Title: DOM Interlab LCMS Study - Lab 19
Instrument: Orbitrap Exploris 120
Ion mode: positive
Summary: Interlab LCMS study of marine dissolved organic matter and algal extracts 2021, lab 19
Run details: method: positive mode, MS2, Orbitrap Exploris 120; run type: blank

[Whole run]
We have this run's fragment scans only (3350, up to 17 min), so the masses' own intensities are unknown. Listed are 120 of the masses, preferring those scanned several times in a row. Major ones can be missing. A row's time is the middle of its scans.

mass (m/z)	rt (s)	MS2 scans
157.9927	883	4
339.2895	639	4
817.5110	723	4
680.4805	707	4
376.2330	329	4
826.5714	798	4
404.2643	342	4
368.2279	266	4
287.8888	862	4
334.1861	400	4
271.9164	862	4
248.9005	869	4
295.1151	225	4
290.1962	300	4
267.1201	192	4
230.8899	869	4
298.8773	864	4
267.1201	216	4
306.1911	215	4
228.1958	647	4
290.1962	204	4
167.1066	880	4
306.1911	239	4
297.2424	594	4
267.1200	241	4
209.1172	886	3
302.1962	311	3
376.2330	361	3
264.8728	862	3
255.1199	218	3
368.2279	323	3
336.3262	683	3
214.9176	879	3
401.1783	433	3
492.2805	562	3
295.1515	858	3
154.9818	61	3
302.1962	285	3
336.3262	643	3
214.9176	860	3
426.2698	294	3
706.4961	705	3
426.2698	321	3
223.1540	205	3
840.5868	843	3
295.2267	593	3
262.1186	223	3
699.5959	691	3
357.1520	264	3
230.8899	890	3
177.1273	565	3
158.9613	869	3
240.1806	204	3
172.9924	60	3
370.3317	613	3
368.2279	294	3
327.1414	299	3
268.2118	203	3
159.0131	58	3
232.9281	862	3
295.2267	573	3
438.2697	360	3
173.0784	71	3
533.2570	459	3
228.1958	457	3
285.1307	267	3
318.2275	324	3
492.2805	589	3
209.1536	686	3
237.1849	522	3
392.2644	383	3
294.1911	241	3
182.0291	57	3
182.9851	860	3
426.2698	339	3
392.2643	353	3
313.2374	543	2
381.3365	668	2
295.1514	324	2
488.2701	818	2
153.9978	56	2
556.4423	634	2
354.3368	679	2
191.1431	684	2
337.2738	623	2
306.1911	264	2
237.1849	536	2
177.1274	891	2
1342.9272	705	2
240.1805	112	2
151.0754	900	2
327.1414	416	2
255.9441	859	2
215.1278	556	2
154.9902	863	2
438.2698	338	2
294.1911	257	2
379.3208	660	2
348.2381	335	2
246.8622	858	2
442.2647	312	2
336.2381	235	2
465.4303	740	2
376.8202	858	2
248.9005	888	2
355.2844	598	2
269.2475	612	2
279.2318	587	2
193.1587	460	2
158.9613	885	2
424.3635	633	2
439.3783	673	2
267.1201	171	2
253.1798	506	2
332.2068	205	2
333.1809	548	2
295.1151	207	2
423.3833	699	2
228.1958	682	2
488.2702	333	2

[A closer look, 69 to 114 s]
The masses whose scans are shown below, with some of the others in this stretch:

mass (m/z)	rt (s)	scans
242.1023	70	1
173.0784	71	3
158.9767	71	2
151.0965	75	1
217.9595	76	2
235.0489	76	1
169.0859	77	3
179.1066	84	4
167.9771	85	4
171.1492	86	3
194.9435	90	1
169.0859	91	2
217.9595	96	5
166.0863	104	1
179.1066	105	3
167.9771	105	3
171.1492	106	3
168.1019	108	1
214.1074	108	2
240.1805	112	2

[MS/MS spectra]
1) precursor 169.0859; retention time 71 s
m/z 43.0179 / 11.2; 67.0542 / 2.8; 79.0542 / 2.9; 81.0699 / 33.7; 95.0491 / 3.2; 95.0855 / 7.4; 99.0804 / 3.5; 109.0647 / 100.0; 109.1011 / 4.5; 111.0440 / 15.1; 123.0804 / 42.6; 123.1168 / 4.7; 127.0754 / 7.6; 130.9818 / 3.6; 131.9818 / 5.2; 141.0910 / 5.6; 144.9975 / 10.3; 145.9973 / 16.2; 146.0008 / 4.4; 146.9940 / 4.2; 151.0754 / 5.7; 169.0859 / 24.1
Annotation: C9H13O3+; most likely C9H12O3 as [M+H]+. No structure assigned.
Candidates for C9H12O3 [M+H]+, with the chance of each:
0.27 3-methyl-2-(3-oxobutyl)-2H-furan-5-one, CC(=O)CCC1OC(=O)C=C1C
0.14 3,5-dimethyl-5-(2-oxopropyl)furan-2-one, CC(=O)CC1(C)C=C(C)C(=O)O1
0.05 CC(=O)CCC1=C(C)COC1=O (in silico)
0.54 not listed
Fragment ions:
43.0179 = C2H3O+
81.0699 = C6H9+
95.0855 = C7H11+
109.0647 = C7H9O+
111.0440 = C6H7O2+
127.0754 = C7H11O2+
141.0910 = C8H13O2+
151.0754 = C9H11O2+
169.0859 = C9H13O3+ (precursor)

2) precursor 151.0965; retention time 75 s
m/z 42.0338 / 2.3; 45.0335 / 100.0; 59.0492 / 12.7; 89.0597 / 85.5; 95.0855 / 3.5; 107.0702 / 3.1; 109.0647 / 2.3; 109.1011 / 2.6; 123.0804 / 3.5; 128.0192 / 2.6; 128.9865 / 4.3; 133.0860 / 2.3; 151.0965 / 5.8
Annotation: [M+H]+ of C6H14O4, probably Triethylene glycol, OCCOCCOCCO.
Candidates for C6H14O4 [M+H]+, with the chance of each:
0.74 Triethylene glycol, OCCOCCOCCO
0.26 not listed
Fragment ions:
45.0335 = C2H5O+
59.0492 = C3H7O+
89.0597 = C4H9O2+ from *CCOCCO
151.0965 = C6H15O4+ (precursor)

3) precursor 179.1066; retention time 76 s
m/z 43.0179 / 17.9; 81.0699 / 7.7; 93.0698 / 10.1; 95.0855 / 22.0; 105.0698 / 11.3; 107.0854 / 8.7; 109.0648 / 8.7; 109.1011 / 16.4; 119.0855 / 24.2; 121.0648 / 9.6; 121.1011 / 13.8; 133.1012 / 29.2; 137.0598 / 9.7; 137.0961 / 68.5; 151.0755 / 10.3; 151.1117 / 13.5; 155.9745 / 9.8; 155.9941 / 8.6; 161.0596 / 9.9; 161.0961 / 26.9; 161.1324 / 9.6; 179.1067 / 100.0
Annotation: C11H15O2+; most likely C11H14O2 as [M+H]+. No structure assigned.
Candidates for C11H14O2 [M+H]+, with the chance of each:
0.16 3-acetyl-2,4,4-trimethylcyclohexa-2,5-dien-1-one, CC(=O)C1=C(C)C(=O)C=CC1(C)C
0.10 2,6-dimethyl-6-(2-oxopropyl)cyclohexa-2,4-dien-1-one, CC(=O)CC1(C)C=CC=C(C)C1=O
0.07 5-acetyl-4,6,6-trimethylcyclohexa-2,4-dien-1-one, CC(=O)C1=C(C)C=CC(=O)C1(C)C
0.67 not listed
Fragment ions:
43.0179 = C2H3O+
81.0699 = C6H9+
93.0698 = C7H9+
95.0855 = C7H11+
105.0698 = C8H9+
107.0854 = C8H11+
109.0648 = C7H9O+
109.1011 = C8H13+
119.0855 = C9H11+
121.0648 = C8H9O+
133.1012 = C10H13+
137.0598 = C8H9O2+
151.0755 = C9H11O2+
151.1117 = C10H15O+
161.0961 = C11H13O+
179.1067 = C11H15O2+ (precursor)

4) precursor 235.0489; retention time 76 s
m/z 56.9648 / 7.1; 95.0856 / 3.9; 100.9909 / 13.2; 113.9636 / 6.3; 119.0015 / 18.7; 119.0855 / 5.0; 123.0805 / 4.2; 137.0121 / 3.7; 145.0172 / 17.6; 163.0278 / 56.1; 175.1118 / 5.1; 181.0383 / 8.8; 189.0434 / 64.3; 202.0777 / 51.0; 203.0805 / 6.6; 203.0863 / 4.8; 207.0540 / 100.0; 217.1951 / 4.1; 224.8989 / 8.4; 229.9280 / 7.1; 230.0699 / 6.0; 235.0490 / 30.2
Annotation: Reads as metal adduct ion.

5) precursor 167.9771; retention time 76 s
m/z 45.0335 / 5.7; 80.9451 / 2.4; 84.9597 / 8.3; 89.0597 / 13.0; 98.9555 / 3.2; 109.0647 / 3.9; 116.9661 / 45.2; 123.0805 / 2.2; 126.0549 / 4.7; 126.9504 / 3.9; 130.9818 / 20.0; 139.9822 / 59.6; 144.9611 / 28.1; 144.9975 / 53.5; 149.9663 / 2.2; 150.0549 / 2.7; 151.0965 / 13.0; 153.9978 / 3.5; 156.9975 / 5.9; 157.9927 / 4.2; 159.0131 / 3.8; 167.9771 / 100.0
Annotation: Reads as inorganic or metal-containing ion.

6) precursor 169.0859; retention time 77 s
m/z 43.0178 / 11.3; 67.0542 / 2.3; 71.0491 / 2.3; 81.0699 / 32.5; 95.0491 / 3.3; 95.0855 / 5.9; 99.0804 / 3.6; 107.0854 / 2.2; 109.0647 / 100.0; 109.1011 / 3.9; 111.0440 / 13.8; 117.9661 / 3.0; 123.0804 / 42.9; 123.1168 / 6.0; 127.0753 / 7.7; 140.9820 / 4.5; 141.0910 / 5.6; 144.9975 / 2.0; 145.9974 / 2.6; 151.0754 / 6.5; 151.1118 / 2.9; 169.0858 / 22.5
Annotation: C9H13O3+; most likely C9H12O3 as [M+H]+. No structure assigned.
Candidates for C9H12O3 [M+H]+, with the chance of each:
0.27 3-methyl-2-(3-oxobutyl)-2H-furan-5-one, CC(=O)CCC1OC(=O)C=C1C
0.14 3,5-dimethyl-5-(2-oxopropyl)furan-2-one, CC(=O)CC1(C)C=C(C)C(=O)O1
0.05 CC(=O)CCC1=C(C)COC1=O (in silico)
0.54 not listed
Fragment ions:
43.0178 = C2H3O+
81.0699 = C6H9+
95.0855 = C7H11+
109.0647 = C7H9O+
111.0440 = C6H7O2+
127.0753 = C7H11O2+
141.0910 = C8H13O2+
151.0754 = C9H11O2+
169.0858 = C9H13O3+ (precursor)

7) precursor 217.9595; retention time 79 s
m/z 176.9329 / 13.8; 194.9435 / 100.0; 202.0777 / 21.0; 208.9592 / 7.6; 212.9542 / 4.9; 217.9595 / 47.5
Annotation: Likely salt cluster ion: C4H7NO3NaK2+.

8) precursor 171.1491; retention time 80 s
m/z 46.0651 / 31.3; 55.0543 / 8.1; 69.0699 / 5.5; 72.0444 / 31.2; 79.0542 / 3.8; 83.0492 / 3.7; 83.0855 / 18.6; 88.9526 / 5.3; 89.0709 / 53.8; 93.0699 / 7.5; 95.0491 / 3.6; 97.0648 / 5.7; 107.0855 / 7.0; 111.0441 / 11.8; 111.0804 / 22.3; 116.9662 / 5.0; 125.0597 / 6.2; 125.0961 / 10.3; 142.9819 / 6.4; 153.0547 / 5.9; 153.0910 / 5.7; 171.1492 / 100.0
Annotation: C9H19N2O+; most likely C9H18N2O as [M+H]+. No structure assigned.
Candidates for C9H18N2O [M+H]+, with the chance of each:
0.36 3-Cyclohexyl-1,1-dimethylurea, CN(C)C(=O)NC1CCCCC1
0.64 not listed
Fragment ions:
46.0651 = C2H8N+
55.0543 = C4H7+
69.0699 = C5H9+
72.0444 = C3H6NO+
79.0542 = C6H7+
83.0492 = C5H7O+
83.0855 = C6H11+
89.0709 = C3H9N2O+
93.0699 = C7H9+
97.0648 = C6H9O+
107.0855 = C8H11+
111.0804 = C7H11O+
171.1492 = C9H19N2O+ (precursor)

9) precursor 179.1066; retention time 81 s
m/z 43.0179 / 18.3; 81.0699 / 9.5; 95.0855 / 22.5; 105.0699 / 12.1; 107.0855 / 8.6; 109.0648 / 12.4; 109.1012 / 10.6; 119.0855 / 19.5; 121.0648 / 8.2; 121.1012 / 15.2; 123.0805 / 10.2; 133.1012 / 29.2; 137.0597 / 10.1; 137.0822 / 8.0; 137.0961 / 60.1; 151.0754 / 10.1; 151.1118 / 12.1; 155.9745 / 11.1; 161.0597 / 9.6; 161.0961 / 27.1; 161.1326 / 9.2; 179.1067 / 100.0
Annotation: C11H15O2+; most likely C11H14O2 as [M+H]+. No structure assigned.
Candidates for C11H14O2 [M+H]+, with the chance of each:
0.16 3-acetyl-2,4,4-trimethylcyclohexa-2,5-dien-1-one, CC(=O)C1=C(C)C(=O)C=CC1(C)C
0.10 2,6-dimethyl-6-(2-oxopropyl)cyclohexa-2,4-dien-1-one, CC(=O)CC1(C)C=CC=C(C)C1=O
0.07 5-acetyl-4,6,6-trimethylcyclohexa-2,4-dien-1-one, CC(=O)C1=C(C)C=CC(=O)C1(C)C
0.67 not listed
Fragment ions:
43.0179 = C2H3O+
81.0699 = C6H9+
95.0855 = C7H11+
105.0699 = C8H9+
107.0855 = C8H11+
109.0648 = C7H9O+
109.1012 = C8H13+
119.0855 = C9H11+
121.0648 = C8H9O+
133.1012 = C10H13+
137.0597 = C8H9O2+
151.0754 = C9H11O2+
151.1118 = C10H15O+
161.0961 = C11H13O+
179.1067 = C11H15O2+ (precursor)

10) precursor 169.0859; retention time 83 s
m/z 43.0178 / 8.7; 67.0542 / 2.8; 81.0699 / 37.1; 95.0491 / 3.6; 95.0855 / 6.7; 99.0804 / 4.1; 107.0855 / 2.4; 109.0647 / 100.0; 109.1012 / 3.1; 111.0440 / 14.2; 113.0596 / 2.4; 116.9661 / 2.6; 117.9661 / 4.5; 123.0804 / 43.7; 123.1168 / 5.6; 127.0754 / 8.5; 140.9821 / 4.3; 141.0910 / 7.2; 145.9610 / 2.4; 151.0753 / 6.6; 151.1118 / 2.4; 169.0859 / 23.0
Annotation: C9H13O3+; most likely C9H12O3 as [M+H]+. No structure assigned.
Candidates for C9H12O3 [M+H]+, with the chance of each:
0.27 3-methyl-2-(3-oxobutyl)-2H-furan-5-one, CC(=O)CCC1OC(=O)C=C1C
0.14 3,5-dimethyl-5-(2-oxopropyl)furan-2-one, CC(=O)CC1(C)C=C(C)C(=O)O1
0.05 CC(=O)CCC1=C(C)COC1=O (in silico)
0.54 not listed
Fragment ions:
43.0178 = C2H3O+
81.0699 = C6H9+
95.0855 = C7H11+
99.0804 = C6H11O+
109.0647 = C7H9O+
111.0440 = C6H7O2+
127.0754 = C7H11O2+
141.0910 = C8H13O2+
151.0753 = C9H11O2+
169.0859 = C9H13O3+ (precursor)

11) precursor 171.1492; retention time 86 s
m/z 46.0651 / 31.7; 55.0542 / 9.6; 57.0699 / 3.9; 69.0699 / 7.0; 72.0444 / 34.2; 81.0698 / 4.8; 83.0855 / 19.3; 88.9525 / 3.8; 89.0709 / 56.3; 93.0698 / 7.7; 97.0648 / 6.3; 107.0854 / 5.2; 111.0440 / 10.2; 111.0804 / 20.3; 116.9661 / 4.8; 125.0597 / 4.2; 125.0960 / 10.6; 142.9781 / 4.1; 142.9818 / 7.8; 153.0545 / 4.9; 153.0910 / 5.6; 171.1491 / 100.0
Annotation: C9H19N2O+; most likely C9H18N2O as [M+H]+. No structure assigned.
Candidates for C9H18N2O [M+H]+, with the chance of each:
0.36 3-Cyclohexyl-1,1-dimethylurea, CN(C)C(=O)NC1CCCCC1
0.64 not listed
Fragment ions:
46.0651 = C2H8N+
55.0542 = C4H7+
57.0699 = C4H9+
69.0699 = C5H9+
72.0444 = C3H6NO+
81.0698 = C6H9+
83.0855 = C6H11+
89.0709 = C3H9N2O+
93.0698 = C7H9+
97.0648 = C6H9O+
107.0854 = C8H11+
111.0804 = C7H11O+
171.1491 = C9H19N2O+ (precursor)

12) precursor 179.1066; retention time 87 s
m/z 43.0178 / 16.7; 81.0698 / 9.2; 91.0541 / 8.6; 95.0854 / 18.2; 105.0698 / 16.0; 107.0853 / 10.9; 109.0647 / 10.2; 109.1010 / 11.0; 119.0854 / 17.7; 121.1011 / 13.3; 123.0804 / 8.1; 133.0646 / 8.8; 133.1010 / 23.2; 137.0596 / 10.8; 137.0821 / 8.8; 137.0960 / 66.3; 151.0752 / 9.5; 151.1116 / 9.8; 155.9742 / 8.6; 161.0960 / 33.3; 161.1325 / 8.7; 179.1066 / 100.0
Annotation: C11H15O2+; most likely C11H14O2 as [M+H]+. No structure assigned.
Candidates for C11H14O2 [M+H]+, with the chance of each:
0.16 3-acetyl-2,4,4-trimethylcyclohexa-2,5-dien-1-one, CC(=O)C1=C(C)C(=O)C=CC1(C)C
0.10 2,6-dimethyl-6-(2-oxopropyl)cyclohexa-2,4-dien-1-one, CC(=O)CC1(C)C=CC=C(C)C1=O
0.07 5-acetyl-4,6,6-trimethylcyclohexa-2,4-dien-1-one, CC(=O)C1=C(C)C=CC(=O)C1(C)C
0.67 not listed
Fragment ions:
43.0178 = C2H3O+
81.0698 = C6H9+
91.0541 = C7H7+
95.0854 = C7H11+
105.0698 = C8H9+
107.0853 = C8H11+
109.0647 = C7H9O+
109.1010 = C8H13+
119.0854 = C9H11+
133.0646 = C9H9O+
133.1010 = C10H13+
137.0596 = C8H9O2+
151.0752 = C9H11O2+
151.1116 = C10H15O+
161.0960 = C11H13O+
179.1066 = C11H15O2+ (precursor)

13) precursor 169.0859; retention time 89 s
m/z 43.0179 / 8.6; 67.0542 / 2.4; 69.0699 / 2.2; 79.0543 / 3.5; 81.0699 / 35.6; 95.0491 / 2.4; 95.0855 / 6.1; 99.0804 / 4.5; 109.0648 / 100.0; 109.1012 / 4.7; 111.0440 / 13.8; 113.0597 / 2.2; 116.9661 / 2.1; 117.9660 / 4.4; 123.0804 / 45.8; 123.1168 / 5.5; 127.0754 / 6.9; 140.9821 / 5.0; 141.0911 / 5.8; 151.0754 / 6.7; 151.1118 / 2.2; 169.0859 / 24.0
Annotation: C9H13O3+; most likely C9H12O3 as [M+H]+. No structure assigned.
Candidates for C9H12O3 [M+H]+, with the chance of each:
0.27 3-methyl-2-(3-oxobutyl)-2H-furan-5-one, CC(=O)CCC1OC(=O)C=C1C
0.14 3,5-dimethyl-5-(2-oxopropyl)furan-2-one, CC(=O)CC1(C)C=C(C)C(=O)O1
0.05 CC(=O)CCC1=C(C)COC1=O (in silico)
0.54 not listed
Fragment ions:
43.0179 = C2H3O+
81.0699 = C6H9+
95.0855 = C7H11+
99.0804 = C6H11O+
109.0648 = C7H9O+
111.0440 = C6H7O2+
127.0754 = C7H11O2+
141.0911 = C8H13O2+
151.0754 = C9H11O2+
169.0859 = C9H13O3+ (precursor)

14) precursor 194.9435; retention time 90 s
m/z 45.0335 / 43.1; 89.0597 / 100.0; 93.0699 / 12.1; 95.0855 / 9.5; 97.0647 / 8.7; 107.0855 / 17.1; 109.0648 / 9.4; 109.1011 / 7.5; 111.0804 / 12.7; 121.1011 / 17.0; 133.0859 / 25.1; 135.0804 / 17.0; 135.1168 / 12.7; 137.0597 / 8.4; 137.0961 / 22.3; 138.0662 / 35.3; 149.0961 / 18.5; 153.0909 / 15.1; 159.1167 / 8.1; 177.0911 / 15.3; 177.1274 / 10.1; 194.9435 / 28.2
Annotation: Unassigned.

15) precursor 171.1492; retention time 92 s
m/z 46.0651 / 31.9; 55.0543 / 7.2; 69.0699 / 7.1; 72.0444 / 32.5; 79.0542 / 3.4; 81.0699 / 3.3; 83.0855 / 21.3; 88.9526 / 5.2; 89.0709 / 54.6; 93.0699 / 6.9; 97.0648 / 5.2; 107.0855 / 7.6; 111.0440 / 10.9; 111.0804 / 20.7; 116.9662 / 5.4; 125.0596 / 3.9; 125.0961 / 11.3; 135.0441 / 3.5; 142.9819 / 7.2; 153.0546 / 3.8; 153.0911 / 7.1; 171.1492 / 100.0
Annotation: C9H19N2O+; most likely C9H18N2O as [M+H]+. No structure assigned.
Candidates for C9H18N2O [M+H]+, with the chance of each:
0.36 3-Cyclohexyl-1,1-dimethylurea, CN(C)C(=O)NC1CCCCC1
0.64 not listed
Fragment ions:
46.0651 = C2H8N+
55.0543 = C4H7+
69.0699 = C5H9+
72.0444 = C3H6NO+
79.0542 = C6H7+
81.0699 = C6H9+
83.0855 = C6H11+
89.0709 = C3H9N2O+
93.0699 = C7H9+
97.0648 = C6H9O+
107.0855 = C8H11+
111.0804 = C7H11O+
171.1492 = C9H19N2O+ (precursor)

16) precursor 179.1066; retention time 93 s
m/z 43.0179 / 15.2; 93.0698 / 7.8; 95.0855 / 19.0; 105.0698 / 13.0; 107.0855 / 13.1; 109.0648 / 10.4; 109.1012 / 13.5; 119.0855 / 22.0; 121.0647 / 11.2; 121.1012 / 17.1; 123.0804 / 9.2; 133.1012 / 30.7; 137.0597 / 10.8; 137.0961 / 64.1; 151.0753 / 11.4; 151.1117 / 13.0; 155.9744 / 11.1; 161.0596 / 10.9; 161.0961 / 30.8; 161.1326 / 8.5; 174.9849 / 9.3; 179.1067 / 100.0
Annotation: C11H15O2+; most likely C11H14O2 as [M+H]+. No structure assigned.
Candidates for C11H14O2 [M+H]+, with the chance of each:
0.16 3-acetyl-2,4,4-trimethylcyclohexa-2,5-dien-1-one, CC(=O)C1=C(C)C(=O)C=CC1(C)C
0.10 2,6-dimethyl-6-(2-oxopropyl)cyclohexa-2,4-dien-1-one, CC(=O)CC1(C)C=CC=C(C)C1=O
0.07 5-acetyl-4,6,6-trimethylcyclohexa-2,4-dien-1-one, CC(=O)C1=C(C)C=CC(=O)C1(C)C
0.67 not listed
Fragment ions:
43.0179 = C2H3O+
93.0698 = C7H9+
95.0855 = C7H11+
105.0698 = C8H9+
107.0855 = C8H11+
109.0648 = C7H9O+
109.1012 = C8H13+
119.0855 = C9H11+
121.0647 = C8H9O+
133.1012 = C10H13+
137.0597 = C8H9O2+
151.0753 = C9H11O2+
151.1117 = C10H15O+
161.0961 = C11H13O+
179.1067 = C11H15O2+ (precursor)

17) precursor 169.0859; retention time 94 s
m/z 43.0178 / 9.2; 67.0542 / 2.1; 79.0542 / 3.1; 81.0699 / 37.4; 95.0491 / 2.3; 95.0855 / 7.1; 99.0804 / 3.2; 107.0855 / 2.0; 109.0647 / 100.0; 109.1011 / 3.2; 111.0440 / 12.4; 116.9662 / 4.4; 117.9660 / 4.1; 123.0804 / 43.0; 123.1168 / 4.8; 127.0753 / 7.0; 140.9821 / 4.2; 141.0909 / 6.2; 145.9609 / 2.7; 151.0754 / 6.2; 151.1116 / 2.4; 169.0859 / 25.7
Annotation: C9H13O3+; most likely C9H12O3 as [M+H]+. No structure assigned.
Candidates for C9H12O3 [M+H]+, with the chance of each:
0.27 3-methyl-2-(3-oxobutyl)-2H-furan-5-one, CC(=O)CCC1OC(=O)C=C1C
0.14 3,5-dimethyl-5-(2-oxopropyl)furan-2-one, CC(=O)CC1(C)C=C(C)C(=O)O1
0.05 CC(=O)CCC1=C(C)COC1=O (in silico)
0.54 not listed
Fragment ions:
43.0178 = C2H3O+
81.0699 = C6H9+
95.0855 = C7H11+
109.0647 = C7H9O+
111.0440 = C6H7O2+
127.0753 = C7H11O2+
141.0909 = C8H13O2+
151.0754 = C9H11O2+
169.0859 = C9H13O3+ (precursor)

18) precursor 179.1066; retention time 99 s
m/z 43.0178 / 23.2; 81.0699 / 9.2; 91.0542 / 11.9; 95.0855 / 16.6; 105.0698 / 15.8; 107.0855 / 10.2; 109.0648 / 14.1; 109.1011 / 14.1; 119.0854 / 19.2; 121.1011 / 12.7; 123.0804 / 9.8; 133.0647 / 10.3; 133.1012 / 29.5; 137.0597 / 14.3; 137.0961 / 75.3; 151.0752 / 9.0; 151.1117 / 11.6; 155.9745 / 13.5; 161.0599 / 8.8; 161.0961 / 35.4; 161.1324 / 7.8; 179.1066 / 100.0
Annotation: C11H15O2+; most likely C11H14O2 as [M+H]+. No structure assigned.
Candidates for C11H14O2 [M+H]+, with the chance of each:
0.16 3-acetyl-2,4,4-trimethylcyclohexa-2,5-dien-1-one, CC(=O)C1=C(C)C(=O)C=CC1(C)C
0.10 2,6-dimethyl-6-(2-oxopropyl)cyclohexa-2,4-dien-1-one, CC(=O)CC1(C)C=CC=C(C)C1=O
0.07 5-acetyl-4,6,6-trimethylcyclohexa-2,4-dien-1-one, CC(=O)C1=C(C)C=CC(=O)C1(C)C
0.67 not listed
Fragment ions:
43.0178 = C2H3O+
81.0699 = C6H9+
91.0542 = C7H7+
95.0855 = C7H11+
105.0698 = C8H9+
107.0855 = C8H11+
109.0648 = C7H9O+
109.1011 = C8H13+
119.0854 = C9H11+
133.0647 = C9H9O+
133.1012 = C10H13+
137.0597 = C8H9O2+
151.0752 = C9H11O2+
151.1117 = C10H15O+
161.0961 = C11H13O+
179.1066 = C11H15O2+ (precursor)

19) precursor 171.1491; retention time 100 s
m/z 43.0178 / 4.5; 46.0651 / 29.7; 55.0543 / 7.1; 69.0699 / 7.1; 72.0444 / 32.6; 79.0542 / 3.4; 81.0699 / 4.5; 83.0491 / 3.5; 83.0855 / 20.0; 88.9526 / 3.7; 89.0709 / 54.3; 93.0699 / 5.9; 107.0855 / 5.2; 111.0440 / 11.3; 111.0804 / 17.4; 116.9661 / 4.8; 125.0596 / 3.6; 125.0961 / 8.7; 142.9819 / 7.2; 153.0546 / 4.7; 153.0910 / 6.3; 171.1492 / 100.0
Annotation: C9H19N2O+; most likely C9H18N2O as [M+H]+. No structure assigned.
Candidates for C9H18N2O [M+H]+, with the chance of each:
0.36 3-Cyclohexyl-1,1-dimethylurea, CN(C)C(=O)NC1CCCCC1
0.64 not listed
Fragment ions:
43.0178 = C2H3O+
46.0651 = C2H8N+
55.0543 = C4H7+
69.0699 = C5H9+
72.0444 = C3H6NO+
79.0542 = C6H7+
81.0699 = C6H9+
83.0491 = C5H7O+
83.0855 = C6H11+
89.0709 = C3H9N2O+
93.0699 = C7H9+
107.0855 = C8H11+
111.0804 = C7H11O+
171.1492 = C9H19N2O+ (precursor)

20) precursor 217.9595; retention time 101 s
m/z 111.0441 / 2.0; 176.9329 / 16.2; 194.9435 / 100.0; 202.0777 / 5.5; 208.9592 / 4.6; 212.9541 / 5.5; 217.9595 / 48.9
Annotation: Likely salt cluster ion: C4H7NO3NaK2+.

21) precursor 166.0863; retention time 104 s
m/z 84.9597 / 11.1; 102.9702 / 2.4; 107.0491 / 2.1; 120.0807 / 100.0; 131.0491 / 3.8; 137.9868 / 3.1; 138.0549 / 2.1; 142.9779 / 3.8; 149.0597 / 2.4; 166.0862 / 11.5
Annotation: Phenylalanine, C9H11NO2, [M+H]+, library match (level 2). SMILES NC(Cc1ccccc1)C(=O)O.
Fragment ions:
107.0491 = C7H7O+
120.0807 = C8H10N+
131.0491 = C9H7O+
149.0597 = C9H9O2+
166.0862 = C9H12NO2+ (precursor)

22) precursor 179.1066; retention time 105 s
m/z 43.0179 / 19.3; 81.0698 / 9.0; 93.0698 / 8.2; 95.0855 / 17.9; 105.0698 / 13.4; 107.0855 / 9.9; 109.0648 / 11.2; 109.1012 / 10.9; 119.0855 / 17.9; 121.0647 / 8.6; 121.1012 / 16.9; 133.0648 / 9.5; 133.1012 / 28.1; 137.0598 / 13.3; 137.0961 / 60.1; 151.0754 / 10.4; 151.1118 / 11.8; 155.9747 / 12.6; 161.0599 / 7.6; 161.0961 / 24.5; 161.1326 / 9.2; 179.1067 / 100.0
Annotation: C11H15O2+; most likely C11H14O2 as [M+H]+. No structure assigned. Likely class: Organooxygen compounds.
Candidates for C11H14O2 [M+H]+, with the chance of each:
0.16 3-acetyl-2,4,4-trimethylcyclohexa-2,5-dien-1-one, CC(=O)C1=C(C)C(=O)C=CC1(C)C
0.10 2,6-dimethyl-6-(2-oxopropyl)cyclohexa-2,4-dien-1-one, CC(=O)CC1(C)C=CC=C(C)C1=O
0.07 5-acetyl-4,6,6-trimethylcyclohexa-2,4-dien-1-one, CC(=O)C1=C(C)C=CC(=O)C1(C)C
0.67 not listed
Fragment ions:
43.0179 = C2H3O+
81.0698 = C6H9+
93.0698 = C7H9+
95.0855 = C7H11+
105.0698 = C8H9+
107.0855 = C8H11+
109.0648 = C7H9O+
109.1012 = C8H13+
119.0855 = C9H11+
121.0647 = C8H9O+
133.0648 = C9H9O+
133.1012 = C10H13+
137.0598 = C8H9O2+
151.0754 = C9H11O2+
151.1118 = C10H15O+
161.0961 = C11H13O+
179.1067 = C11H15O2+ (precursor)

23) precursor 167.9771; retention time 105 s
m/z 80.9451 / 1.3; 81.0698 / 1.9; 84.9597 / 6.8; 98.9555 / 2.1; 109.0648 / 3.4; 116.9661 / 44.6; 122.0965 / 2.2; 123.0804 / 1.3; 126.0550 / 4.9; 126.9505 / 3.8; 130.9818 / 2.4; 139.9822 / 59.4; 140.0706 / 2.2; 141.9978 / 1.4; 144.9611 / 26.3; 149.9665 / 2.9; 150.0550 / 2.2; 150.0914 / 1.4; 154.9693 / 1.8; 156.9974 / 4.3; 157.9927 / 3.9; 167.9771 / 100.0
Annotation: Mass differences fit CO to 139.9822.

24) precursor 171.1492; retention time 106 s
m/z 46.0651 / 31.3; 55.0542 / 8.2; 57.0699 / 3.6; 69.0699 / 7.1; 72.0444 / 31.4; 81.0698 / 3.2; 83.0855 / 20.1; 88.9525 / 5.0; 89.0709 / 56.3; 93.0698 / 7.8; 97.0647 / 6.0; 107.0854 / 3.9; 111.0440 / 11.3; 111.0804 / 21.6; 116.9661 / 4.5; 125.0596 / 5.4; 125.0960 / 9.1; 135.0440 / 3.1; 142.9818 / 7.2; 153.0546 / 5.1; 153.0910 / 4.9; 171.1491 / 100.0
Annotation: C9H19N2O+; most likely C9H18N2O as [M+H]+. No structure assigned.
Candidates for C9H18N2O [M+H]+, with the chance of each:
0.36 3-Cyclohexyl-1,1-dimethylurea, CN(C)C(=O)NC1CCCCC1
0.64 not listed
Fragment ions:
46.0651 = C2H8N+
55.0542 = C4H7+
57.0699 = C4H9+
69.0699 = C5H9+
72.0444 = C3H6NO+
81.0698 = C6H9+
83.0855 = C6H11+
89.0709 = C3H9N2O+
93.0698 = C7H9+
97.0647 = C6H9O+
107.0854 = C8H11+
111.0804 = C7H11O+
171.1491 = C9H19N2O+ (precursor)

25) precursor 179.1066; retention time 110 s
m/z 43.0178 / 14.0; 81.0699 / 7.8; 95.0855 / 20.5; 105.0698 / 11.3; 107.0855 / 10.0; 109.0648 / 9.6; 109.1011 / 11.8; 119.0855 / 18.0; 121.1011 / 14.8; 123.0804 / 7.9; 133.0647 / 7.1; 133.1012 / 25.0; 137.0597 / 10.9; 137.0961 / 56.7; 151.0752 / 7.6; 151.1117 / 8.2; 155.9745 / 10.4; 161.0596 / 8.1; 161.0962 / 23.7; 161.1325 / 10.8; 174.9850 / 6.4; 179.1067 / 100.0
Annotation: C11H15O2+; most likely C11H14O2 as [M+H]+. No structure assigned.
Candidates for C11H14O2 [M+H]+, with the chance of each:
0.16 3-acetyl-2,4,4-trimethylcyclohexa-2,5-dien-1-one, CC(=O)C1=C(C)C(=O)C=CC1(C)C
0.10 2,6-dimethyl-6-(2-oxopropyl)cyclohexa-2,4-dien-1-one, CC(=O)CC1(C)C=CC=C(C)C1=O
0.07 5-acetyl-4,6,6-trimethylcyclohexa-2,4-dien-1-one, CC(=O)C1=C(C)C=CC(=O)C1(C)C
0.67 not listed
Fragment ions:
43.0178 = C2H3O+
81.0699 = C6H9+
95.0855 = C7H11+
105.0698 = C8H9+
107.0855 = C8H11+
109.0648 = C7H9O+
109.1011 = C8H13+
119.0855 = C9H11+
133.0647 = C9H9O+
133.1012 = C10H13+
137.0597 = C8H9O2+
151.0752 = C9H11O2+
151.1117 = C10H15O+
161.0962 = C11H13O+
179.1067 = C11H15O2+ (precursor)

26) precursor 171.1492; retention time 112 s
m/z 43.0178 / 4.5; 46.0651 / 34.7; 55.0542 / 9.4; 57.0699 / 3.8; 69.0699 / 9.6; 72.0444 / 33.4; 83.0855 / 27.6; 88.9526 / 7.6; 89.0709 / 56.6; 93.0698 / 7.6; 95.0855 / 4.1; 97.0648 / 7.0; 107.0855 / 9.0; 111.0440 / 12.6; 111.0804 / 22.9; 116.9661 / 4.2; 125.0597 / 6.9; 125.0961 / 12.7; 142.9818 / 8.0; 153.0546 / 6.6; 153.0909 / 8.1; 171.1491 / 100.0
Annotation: C9H19N2O+; most likely C9H18N2O as [M+H]+. No structure assigned.
Candidates for C9H18N2O [M+H]+, with the chance of each:
0.36 3-Cyclohexyl-1,1-dimethylurea, CN(C)C(=O)NC1CCCCC1
0.64 not listed
Fragment ions:
43.0178 = C2H3O+
46.0651 = C2H8N+
55.0542 = C4H7+
57.0699 = C4H9+
69.0699 = C5H9+
72.0444 = C3H6NO+
83.0855 = C6H11+
89.0709 = C3H9N2O+
93.0698 = C7H9+
95.0855 = C7H11+
97.0648 = C6H9O+
107.0855 = C8H11+
111.0804 = C7H11O+
171.1491 = C9H19N2O+ (precursor)

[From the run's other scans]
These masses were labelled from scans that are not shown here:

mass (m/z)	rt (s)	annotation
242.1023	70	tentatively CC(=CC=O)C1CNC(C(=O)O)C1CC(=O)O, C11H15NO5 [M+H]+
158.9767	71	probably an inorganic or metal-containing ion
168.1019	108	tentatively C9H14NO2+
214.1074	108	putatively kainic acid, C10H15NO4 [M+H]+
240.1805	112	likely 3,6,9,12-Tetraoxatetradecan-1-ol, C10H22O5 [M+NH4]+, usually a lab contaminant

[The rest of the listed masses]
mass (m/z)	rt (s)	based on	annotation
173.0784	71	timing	probably [M+Na]+ of the molecule that gives 151.0965 (likely Triethylene glycol), usually a lab contaminant
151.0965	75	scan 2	likely Triethylene glycol, C6H14O4 [M+H]+, usually a lab contaminant
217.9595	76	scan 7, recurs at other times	probably a salt cluster ion (perhaps background, or a peak's tail)
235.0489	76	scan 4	probably a metal adduct ion
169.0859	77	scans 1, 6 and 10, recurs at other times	probably C9H12O3 [M+H]+ (perhaps background, or a peak's tail)
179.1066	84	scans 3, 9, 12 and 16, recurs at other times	probably C11H14O2 [M+H]+ (perhaps background, or a peak's tail)
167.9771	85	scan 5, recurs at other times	probably an inorganic or metal-containing ion (perhaps background, or a peak's tail)
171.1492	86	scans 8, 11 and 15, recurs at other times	probably C9H18N2O [M+H]+ (perhaps background, or a peak's tail)
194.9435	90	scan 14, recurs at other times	no label (perhaps background, or a peak's tail)
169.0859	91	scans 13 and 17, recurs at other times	probably C9H12O3 [M+H]+ (perhaps background, or a peak's tail)
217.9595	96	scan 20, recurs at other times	probably a salt cluster ion (perhaps background, or a peak's tail)
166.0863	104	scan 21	putatively Phenylalanine, C9H11NO2 [M+H]+
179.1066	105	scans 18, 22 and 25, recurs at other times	probably C11H14O2 [M+H]+ (perhaps background, or a peak's tail)
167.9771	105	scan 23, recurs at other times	no label (perhaps background, or a peak's tail)
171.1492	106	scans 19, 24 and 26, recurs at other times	probably C9H18N2O [M+H]+ (perhaps background, or a peak's tail)

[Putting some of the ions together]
- At 75 s, 2 masses probably come from one molecule, likely Triethylene glycol (C6H14O4), usually a lab contaminant: 151.0965 [M+H]+ and 173.0784 [M+Na]+.